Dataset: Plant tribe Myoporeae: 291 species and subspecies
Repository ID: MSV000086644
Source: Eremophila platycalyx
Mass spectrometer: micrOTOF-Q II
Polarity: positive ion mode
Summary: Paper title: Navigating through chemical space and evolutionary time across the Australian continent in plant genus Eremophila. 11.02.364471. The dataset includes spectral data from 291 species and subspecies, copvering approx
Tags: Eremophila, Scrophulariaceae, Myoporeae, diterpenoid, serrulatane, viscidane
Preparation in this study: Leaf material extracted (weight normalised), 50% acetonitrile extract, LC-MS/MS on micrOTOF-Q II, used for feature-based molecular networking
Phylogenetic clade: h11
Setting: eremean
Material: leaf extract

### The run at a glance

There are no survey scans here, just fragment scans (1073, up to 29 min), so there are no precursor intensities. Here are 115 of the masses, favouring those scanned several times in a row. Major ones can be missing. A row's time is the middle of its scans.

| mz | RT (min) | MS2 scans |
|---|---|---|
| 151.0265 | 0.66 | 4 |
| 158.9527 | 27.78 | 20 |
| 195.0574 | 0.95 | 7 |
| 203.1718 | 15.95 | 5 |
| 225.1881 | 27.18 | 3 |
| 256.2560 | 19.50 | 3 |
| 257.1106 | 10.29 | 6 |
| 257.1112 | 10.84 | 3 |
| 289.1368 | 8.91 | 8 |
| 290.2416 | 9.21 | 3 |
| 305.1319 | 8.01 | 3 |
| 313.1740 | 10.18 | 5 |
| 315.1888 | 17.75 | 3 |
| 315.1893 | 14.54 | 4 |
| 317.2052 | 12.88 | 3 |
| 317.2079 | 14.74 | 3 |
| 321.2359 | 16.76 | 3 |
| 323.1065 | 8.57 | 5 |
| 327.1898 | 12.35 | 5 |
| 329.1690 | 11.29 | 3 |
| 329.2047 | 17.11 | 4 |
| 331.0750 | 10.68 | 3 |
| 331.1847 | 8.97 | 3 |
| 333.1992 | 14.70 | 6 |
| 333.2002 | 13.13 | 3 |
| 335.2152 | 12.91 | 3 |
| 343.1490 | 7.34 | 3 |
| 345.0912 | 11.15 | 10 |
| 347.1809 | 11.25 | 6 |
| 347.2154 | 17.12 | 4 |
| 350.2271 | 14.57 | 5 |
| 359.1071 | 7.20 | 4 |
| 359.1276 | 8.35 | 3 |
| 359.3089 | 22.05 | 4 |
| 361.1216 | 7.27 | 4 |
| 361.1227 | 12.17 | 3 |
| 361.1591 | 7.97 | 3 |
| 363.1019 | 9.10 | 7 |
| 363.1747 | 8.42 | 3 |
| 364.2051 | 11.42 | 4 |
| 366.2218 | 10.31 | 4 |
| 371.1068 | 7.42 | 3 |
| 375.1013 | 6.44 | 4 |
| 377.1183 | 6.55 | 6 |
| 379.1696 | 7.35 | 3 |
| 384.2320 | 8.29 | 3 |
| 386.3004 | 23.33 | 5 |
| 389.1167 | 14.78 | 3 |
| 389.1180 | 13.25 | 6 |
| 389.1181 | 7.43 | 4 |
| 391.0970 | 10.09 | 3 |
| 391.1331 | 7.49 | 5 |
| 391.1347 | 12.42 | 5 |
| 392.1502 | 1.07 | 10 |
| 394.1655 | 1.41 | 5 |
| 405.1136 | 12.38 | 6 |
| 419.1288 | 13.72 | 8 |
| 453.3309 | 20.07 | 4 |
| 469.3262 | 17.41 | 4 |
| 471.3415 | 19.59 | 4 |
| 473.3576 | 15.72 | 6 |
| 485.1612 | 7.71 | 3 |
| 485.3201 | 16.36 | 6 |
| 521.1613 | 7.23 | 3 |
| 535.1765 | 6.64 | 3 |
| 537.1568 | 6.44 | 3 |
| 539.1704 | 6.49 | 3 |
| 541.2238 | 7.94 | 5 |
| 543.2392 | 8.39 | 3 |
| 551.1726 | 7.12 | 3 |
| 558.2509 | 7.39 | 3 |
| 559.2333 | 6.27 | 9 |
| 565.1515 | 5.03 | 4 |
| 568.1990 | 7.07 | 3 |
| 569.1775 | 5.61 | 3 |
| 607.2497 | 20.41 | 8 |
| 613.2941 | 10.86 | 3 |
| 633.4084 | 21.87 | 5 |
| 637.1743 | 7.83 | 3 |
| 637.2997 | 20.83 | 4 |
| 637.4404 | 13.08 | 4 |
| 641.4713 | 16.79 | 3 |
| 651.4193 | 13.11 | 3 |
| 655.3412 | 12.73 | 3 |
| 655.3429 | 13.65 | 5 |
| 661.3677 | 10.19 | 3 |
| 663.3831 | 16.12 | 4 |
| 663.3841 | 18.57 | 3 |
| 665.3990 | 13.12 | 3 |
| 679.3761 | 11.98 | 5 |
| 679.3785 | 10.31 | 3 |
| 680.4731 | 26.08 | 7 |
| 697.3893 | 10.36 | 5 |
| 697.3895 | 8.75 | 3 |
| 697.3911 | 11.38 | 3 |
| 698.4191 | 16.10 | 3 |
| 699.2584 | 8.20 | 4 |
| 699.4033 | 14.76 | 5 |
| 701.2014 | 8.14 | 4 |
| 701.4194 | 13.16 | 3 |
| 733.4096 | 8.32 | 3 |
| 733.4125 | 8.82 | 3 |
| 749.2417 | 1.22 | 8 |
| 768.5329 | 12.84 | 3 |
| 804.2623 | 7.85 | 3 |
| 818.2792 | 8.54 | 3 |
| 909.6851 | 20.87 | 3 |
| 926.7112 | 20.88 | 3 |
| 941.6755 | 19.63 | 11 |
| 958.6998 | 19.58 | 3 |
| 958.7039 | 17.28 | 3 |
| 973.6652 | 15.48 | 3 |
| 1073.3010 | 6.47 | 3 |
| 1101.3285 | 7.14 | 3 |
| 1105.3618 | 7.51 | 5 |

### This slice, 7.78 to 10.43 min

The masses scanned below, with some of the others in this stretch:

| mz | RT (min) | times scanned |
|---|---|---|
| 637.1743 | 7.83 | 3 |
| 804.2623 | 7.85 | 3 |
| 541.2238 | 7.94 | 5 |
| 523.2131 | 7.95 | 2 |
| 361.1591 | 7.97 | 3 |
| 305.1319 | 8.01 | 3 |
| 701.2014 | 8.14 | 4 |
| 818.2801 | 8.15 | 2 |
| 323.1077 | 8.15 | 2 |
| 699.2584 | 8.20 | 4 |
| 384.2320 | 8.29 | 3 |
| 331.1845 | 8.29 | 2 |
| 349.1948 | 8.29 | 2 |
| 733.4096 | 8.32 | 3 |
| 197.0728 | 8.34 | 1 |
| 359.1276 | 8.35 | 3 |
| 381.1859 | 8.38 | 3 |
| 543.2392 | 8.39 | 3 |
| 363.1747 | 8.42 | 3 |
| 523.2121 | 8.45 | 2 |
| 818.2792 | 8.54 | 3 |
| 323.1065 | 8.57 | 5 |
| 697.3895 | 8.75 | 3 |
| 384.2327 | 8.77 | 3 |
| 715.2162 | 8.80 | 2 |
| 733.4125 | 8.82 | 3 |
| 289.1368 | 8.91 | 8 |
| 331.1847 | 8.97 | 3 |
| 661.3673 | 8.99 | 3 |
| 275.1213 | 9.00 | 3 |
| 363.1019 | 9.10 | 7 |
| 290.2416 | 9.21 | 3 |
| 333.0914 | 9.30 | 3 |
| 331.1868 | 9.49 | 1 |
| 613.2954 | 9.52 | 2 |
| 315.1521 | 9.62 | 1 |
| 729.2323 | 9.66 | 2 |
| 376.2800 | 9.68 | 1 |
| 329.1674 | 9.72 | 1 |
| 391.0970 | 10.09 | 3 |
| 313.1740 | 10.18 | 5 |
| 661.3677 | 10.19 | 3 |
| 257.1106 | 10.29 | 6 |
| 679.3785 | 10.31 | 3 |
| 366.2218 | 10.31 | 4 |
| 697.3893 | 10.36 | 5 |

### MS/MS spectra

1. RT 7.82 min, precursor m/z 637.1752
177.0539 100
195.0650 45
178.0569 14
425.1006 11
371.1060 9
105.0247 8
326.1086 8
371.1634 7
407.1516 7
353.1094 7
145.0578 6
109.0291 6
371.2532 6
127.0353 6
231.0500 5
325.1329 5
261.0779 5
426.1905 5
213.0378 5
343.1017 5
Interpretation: Best ion formula, uncertain: C29H33O16+. Estimated probability 0.55.
Peaks: m/z 109.0291 C6H5O2+ | m/z 177.0539 C10H9O3+ | m/z 195.0650 C10H11O4+ | m/z 213.0378 C9H9O6+ | m/z 231.0500 C9H11O7+ | m/z 261.0779 C14H13O5+ | m/z 343.1017 C15H19O9+ | m/z 353.1094 C13H21O11+ | m/z 371.1634 C25H23O3+ | m/z 425.1006 C26H17O6+

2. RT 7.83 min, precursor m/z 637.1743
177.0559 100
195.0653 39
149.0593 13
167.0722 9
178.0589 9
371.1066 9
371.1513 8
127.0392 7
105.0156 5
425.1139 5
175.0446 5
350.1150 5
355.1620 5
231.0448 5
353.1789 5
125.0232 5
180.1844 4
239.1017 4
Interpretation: Best ion formula, uncertain: C29H33O16+. Estimated probability 0.55.
Peaks: m/z 125.0232 C6H5O3+ | m/z 127.0392 C6H7O3+ | m/z 149.0593 C9H9O2+ | m/z 177.0559 C10H9O3+ | m/z 195.0653 C10H11O4+

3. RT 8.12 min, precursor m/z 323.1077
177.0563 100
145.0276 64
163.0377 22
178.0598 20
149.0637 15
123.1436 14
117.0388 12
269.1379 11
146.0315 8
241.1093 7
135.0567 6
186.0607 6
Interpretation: [M+H-H2O]+ of C16H20O8; a weak lead is COc1cc(C=CC(=O)OC2C(C)OC(O)C(O)C2O)ccc1O or something close to it. Estimated probability 0.52. Class: Cinnamic acids and derivatives.
Peaks: m/z 145.0276 C9H5O2+ (C7H14O5 lost) | m/z 163.0377 C9H7O3+ (C7H12O4 lost) | m/z 177.0563 C10H9O3+ (C6H10O4 lost) | m/z 241.1093 C12H17O5+ (C4H2O2 lost)
Structure candidates for C16H20O8 [M+H-H2O]+, most likely first: 0.40 COc1cc(C=CC(=O)OC2C(C)OC(O)C(O)C2O)ccc1O | 0.06 COc1cc(C=CC(=O)OC2C(O)C(C)OC(O)C2O)ccc1O | 0.06 COc1cc(C=CC(=O)OC2C(O)OC(C)C(O)C2O)ccc1O | 0.48 something else

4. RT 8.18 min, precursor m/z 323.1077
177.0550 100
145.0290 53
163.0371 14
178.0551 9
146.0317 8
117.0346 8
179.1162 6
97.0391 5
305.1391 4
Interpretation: [M+H-H2O]+ of C16H20O8; a weak lead is COc1cc(C=CC(=O)OC2C(C)OC(O)C(O)C2O)ccc1O or something close to it. Estimated probability 0.52. Class: Cinnamic acids and derivatives.
Peaks: m/z 117.0346 C8H5O+ | m/z 145.0290 C9H5O2+ (C7H14O5 lost) | m/z 163.0371 C9H7O3+ (C7H12O4 lost) | m/z 177.0550 C10H9O3+ (C6H10O4 lost)
Structure candidates for C16H20O8 [M+H-H2O]+, most likely first: 0.40 COc1cc(C=CC(=O)OC2C(C)OC(O)C(O)C2O)ccc1O | 0.06 COc1cc(C=CC(=O)OC2C(O)C(C)OC(O)C2O)ccc1O | 0.06 COc1cc(C=CC(=O)OC2C(O)OC(C)C(O)C2O)ccc1O | 0.48 something else

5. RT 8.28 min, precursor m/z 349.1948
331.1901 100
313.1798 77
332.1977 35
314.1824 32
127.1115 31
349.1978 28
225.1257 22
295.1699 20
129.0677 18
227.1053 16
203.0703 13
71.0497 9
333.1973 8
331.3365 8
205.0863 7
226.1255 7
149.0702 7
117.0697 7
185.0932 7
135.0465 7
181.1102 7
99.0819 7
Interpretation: Best ion formula, uncertain: C18H30NaO5+. This spectrum alone may not be enough to confirm it. Estimated probability 0.56.
Peaks: m/z 71.0497 C4H7O+ | m/z 99.0819 C6H11O+ | m/z 117.0697 C9H9+ | m/z 127.1115 C8H15O+ | m/z 185.0932 C11H14NaO+ (C7H16O4 lost) | m/z 225.1257 C16H17O+ | m/z 331.1901 C18H28NaO4+ (H2O lost) | m/z 349.1978 C18H30NaO5+ precursor

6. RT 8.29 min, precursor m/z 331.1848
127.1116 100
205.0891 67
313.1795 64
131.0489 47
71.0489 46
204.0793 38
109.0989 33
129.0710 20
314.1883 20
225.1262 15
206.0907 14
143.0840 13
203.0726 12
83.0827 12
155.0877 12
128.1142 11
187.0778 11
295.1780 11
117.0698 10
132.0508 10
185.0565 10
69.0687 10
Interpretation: Best ion formula, uncertain: C20H27O4+. Estimated probability 0.79.
Peaks: m/z 69.0687 C5H9+ | m/z 71.0489 C4H7O+ | m/z 117.0698 C9H9+ | m/z 127.1116 C8H15O+ | m/z 129.0710 C10H9+ | m/z 131.0489 C9H7O+ | m/z 143.0840 C11H11+ (C9H16O4 lost) | m/z 225.1262 C16H17O+ (C4H10O3 lost) | m/z 313.1795 C20H25O3+ (H2O lost)

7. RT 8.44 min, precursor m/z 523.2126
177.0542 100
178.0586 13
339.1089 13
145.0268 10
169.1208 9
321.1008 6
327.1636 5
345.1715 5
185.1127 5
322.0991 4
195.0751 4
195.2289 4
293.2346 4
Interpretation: Best ion formula, uncertain: C26H35O11+. Estimated probability 0.68.
Peaks: m/z 145.0268 C9H5O2+ | m/z 169.1208 C10H17O2+ | m/z 177.0542 C10H9O3+ | m/z 327.1636 C13H27O9+ (C13H8O2 lost) | m/z 339.1089 C16H19O8+ (C10H16O3 lost)
Structure candidates for C26H34O11 [M+H]+, most likely first: 0.12 COc1cc(C=CC(=O)OCC2OC(OCC3=CC(=O)CC(C)(C)C3CO)C(O)C(O)C2O)ccc1O | 0.88 something else

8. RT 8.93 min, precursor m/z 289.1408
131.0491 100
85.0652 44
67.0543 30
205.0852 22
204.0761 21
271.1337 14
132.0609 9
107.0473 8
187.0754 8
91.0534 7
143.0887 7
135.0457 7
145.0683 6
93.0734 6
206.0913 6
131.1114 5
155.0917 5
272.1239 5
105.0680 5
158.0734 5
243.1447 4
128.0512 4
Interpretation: Best ion formula, uncertain: C17H21O4+. Estimated probability 0.58.
Peaks: m/z 67.0543 C5H7+ | m/z 85.0652 C5H9O+ | m/z 91.0534 C7H7+ (C10H14O4 lost) | m/z 105.0680 C8H9+ (C9H12O4 lost) | m/z 107.0473 C7H7O+ (C10H14O3 lost) | m/z 131.0491 C9H7O+ (C8H14O3 lost) | m/z 135.0457 C8H7O2+ (C9H14O2 lost) | m/z 187.0754 C12H11O2+ (C5H10O2 lost) | m/z 205.0852 C12H13O3+ (C5H8O lost) | m/z 271.1337 C17H19O3+ (H2O lost)

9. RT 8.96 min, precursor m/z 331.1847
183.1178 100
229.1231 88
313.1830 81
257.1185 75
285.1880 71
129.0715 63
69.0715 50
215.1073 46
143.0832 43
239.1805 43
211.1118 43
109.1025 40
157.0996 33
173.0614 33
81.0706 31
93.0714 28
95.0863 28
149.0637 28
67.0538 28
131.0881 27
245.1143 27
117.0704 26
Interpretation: Reads as calcium adduct ion (CaC18H29NO2+). Estimated probability 0.50.

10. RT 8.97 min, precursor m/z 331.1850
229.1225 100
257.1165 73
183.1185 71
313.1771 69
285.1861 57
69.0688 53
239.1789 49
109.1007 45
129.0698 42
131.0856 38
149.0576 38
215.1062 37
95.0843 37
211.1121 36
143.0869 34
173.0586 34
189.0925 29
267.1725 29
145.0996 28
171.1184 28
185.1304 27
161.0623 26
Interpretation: Reads as calcium adduct ion (CaC18H29NO2+). Estimated probability 0.50.

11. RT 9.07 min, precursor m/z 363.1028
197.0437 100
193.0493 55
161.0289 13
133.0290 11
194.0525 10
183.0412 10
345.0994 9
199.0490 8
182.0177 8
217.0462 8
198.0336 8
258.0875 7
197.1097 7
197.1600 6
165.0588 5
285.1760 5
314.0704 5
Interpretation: Likely metal adduct ion. Estimated probability 0.52.

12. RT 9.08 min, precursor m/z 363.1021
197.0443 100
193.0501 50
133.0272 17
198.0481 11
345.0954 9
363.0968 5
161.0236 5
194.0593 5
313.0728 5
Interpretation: Likely metal adduct ion. Estimated probability 0.52.

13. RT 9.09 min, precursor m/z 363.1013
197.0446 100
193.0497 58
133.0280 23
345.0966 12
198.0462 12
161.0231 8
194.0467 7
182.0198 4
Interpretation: Likely metal adduct ion. Estimated probability 0.52.

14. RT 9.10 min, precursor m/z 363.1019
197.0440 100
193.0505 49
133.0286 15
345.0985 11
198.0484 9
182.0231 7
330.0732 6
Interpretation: Likely metal adduct ion. Estimated probability 0.52.

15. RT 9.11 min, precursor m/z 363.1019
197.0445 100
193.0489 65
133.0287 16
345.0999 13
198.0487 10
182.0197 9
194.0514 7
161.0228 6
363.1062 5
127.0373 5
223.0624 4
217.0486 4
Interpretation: Likely metal adduct ion. Estimated probability 0.52.

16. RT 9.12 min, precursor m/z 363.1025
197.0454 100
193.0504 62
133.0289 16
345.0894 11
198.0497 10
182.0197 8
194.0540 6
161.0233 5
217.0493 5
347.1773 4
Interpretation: Likely metal adduct ion. Estimated probability 0.52.

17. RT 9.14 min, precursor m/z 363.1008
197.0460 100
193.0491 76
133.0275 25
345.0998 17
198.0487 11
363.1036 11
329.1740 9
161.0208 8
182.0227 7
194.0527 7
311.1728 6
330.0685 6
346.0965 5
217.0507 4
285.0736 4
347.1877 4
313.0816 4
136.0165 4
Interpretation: Likely metal adduct ion. Estimated probability 0.52.

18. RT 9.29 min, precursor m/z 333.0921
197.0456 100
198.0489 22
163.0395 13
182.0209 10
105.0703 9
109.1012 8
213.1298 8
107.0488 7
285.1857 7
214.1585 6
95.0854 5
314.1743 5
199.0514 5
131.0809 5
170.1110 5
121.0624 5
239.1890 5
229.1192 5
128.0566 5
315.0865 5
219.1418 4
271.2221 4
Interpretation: Best ion formula, uncertain: C17H17O7+. Estimated probability 0.77.
Peaks: m/z 95.0854 C7H11+ | m/z 105.0703 C8H9+ | m/z 107.0488 C7H7O+ | m/z 163.0395 C9H7O3+ (C8H10O4 lost) | m/z 197.0456 C9H9O5+ (C8H8O2 lost) | m/z 315.0865 C17H15O6+ (H2O lost)
Structure candidates for C17H16O7 [M+H]+, most likely first: 0.08 COc1c(O)cc2c(c1OC)OC(c1cc(O)ccc1O)CC2=O | 0.08 Dioclein, COc1cc2c(c(O)c1OC)C(=O)CC(c1cc(O)ccc1O)O2 | 0.04 5,2',5'-trihydroxy-7,8-dimethoxyflavanone, COc1cc(O)c2c(c1OC)OC(c1cc(O)ccc1O)CC2=O | 0.03 CCOc1c(O)cc2c(c1O)C(=O)CC(c1cccc(O)c1O)O2 | 0.77 something else

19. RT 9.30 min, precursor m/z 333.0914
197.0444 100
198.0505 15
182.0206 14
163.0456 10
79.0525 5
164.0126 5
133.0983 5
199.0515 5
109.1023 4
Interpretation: Best ion formula, uncertain: C17H17O7+. Estimated probability 0.77.
Peaks: m/z 79.0525 C6H7+ | m/z 197.0444 C9H9O5+ (C8H8O2 lost)
Structure candidates for C17H16O7 [M+H]+, most likely first: 0.08 COc1c(O)cc2c(c1OC)OC(c1cc(O)ccc1O)CC2=O | 0.08 Dioclein, COc1cc2c(c(O)c1OC)C(=O)CC(c1cc(O)ccc1O)O2 | 0.04 5,2',5'-trihydroxy-7,8-dimethoxyflavanone, COc1cc(O)c2c(c1OC)OC(c1cc(O)ccc1O)CC2=O | 0.03 CCOc1c(O)cc2c(c1O)C(=O)CC(c1cccc(O)c1O)O2 | 0.77 something else

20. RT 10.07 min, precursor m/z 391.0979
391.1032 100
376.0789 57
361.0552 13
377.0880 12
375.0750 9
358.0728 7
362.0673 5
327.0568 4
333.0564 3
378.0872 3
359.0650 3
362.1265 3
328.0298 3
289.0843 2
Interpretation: Likely metal adduct ion. Estimated probability 0.60.

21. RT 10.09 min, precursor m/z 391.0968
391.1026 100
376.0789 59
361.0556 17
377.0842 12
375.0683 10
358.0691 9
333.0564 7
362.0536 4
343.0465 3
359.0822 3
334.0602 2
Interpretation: Likely metal adduct ion. Estimated probability 0.60.

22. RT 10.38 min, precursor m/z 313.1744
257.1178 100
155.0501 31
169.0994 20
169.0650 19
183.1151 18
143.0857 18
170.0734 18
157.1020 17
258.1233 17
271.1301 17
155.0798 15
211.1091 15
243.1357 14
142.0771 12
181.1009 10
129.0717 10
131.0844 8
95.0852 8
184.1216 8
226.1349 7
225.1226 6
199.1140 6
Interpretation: Best ion formula, uncertain: C20H25O3+. Estimated probability 0.72.
Peaks: m/z 95.0852 C7H11+ | m/z 131.0844 C10H11+ (C10H14O3 lost) | m/z 143.0857 C11H11+ (C9H14O3 lost) | m/z 155.0501 C11H7O+ (C9H18O2 lost) | m/z 157.1020 C12H13+ (C8H12O3 lost) | m/z 169.0650 C12H9O+ (C8H16O2 lost) | m/z 169.0994 C13H13+ (C7H12O3 lost) | m/z 181.1009 C14H13+ (C6H12O3 lost) | m/z 183.1151 C14H15+ (C6H10O3 lost) | m/z 211.1091 C15H15O+ (C5H10O2 lost) | m/z 243.1357 C16H19O2+ (C4H6O lost) | m/z 257.1178 C16H17O3+ (C4H8 lost) | m/z 271.1301 C17H19O3+ (C3H6 lost)

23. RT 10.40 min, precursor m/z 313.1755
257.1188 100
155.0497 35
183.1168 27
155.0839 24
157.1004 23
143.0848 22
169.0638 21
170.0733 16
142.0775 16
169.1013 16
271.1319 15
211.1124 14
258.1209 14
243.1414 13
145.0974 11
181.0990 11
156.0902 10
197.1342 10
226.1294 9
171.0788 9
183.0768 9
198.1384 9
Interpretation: Best ion formula, uncertain: C20H25O3+. Estimated probability 0.72.
Peaks: m/z 143.0848 C11H11+ (C9H14O3 lost) | m/z 155.0497 C11H7O+ (C9H18O2 lost) | m/z 155.0839 C12H11+ (C8H14O3 lost) | m/z 157.1004 C12H13+ (C8H12O3 lost) | m/z 169.0638 C12H9O+ (C8H16O2 lost) | m/z 169.1013 C13H13+ (C7H12O3 lost) | m/z 171.0788 C12H11O+ (C8H14O2 lost) | m/z 181.0990 C14H13+ (C6H12O3 lost) | m/z 183.1168 C14H15+ (C6H10O3 lost) | m/z 197.1342 C15H17+ (C5H8O3 lost) | m/z 211.1124 C15H15O+ (C5H10O2 lost) | m/z 257.1188 C16H17O3+ (C4H8 lost) | m/z 271.1319 C17H19O3+ (C3H6 lost)

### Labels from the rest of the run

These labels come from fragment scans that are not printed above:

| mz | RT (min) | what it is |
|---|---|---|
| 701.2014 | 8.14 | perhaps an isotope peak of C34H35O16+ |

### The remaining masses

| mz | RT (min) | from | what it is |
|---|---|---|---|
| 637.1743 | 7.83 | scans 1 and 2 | tentatively C29H33O16+ |
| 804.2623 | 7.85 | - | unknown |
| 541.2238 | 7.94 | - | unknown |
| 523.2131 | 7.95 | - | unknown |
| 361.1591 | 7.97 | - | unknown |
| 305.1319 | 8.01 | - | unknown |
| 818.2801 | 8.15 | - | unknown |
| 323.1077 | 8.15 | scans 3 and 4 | tentatively COc1cc(C=CC(=O)OC2C(C)OC(O)C(O)C2O)ccc1O or an isomer, C16H20O8 [M+H-H2O]+ |
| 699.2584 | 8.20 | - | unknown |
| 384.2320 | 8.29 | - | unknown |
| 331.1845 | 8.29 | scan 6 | tentatively C20H27O4+ |
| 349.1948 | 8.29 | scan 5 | tentatively C18H30NaO5+ |
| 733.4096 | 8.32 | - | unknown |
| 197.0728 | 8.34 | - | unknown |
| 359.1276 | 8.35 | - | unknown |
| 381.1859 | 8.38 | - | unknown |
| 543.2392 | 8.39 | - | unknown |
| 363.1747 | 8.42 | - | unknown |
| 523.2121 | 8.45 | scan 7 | tentatively C26H35O11+ |
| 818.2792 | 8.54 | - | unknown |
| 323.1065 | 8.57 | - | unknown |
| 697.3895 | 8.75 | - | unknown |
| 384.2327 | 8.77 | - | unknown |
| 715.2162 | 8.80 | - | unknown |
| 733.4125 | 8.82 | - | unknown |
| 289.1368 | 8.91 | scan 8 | tentatively C17H21O4+ |
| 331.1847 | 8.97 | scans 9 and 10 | probably a calcium adduct ion |
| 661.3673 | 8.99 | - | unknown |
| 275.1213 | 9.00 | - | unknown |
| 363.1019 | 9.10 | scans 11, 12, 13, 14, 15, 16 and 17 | probably a metal adduct ion |
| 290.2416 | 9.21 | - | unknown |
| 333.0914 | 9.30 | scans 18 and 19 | tentatively C17H17O7+ |
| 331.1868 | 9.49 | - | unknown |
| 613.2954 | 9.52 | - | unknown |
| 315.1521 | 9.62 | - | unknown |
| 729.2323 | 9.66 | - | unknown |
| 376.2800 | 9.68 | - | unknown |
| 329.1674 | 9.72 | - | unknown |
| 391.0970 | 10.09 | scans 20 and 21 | probably a metal adduct ion |
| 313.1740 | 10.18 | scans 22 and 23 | tentatively C20H25O3+ |
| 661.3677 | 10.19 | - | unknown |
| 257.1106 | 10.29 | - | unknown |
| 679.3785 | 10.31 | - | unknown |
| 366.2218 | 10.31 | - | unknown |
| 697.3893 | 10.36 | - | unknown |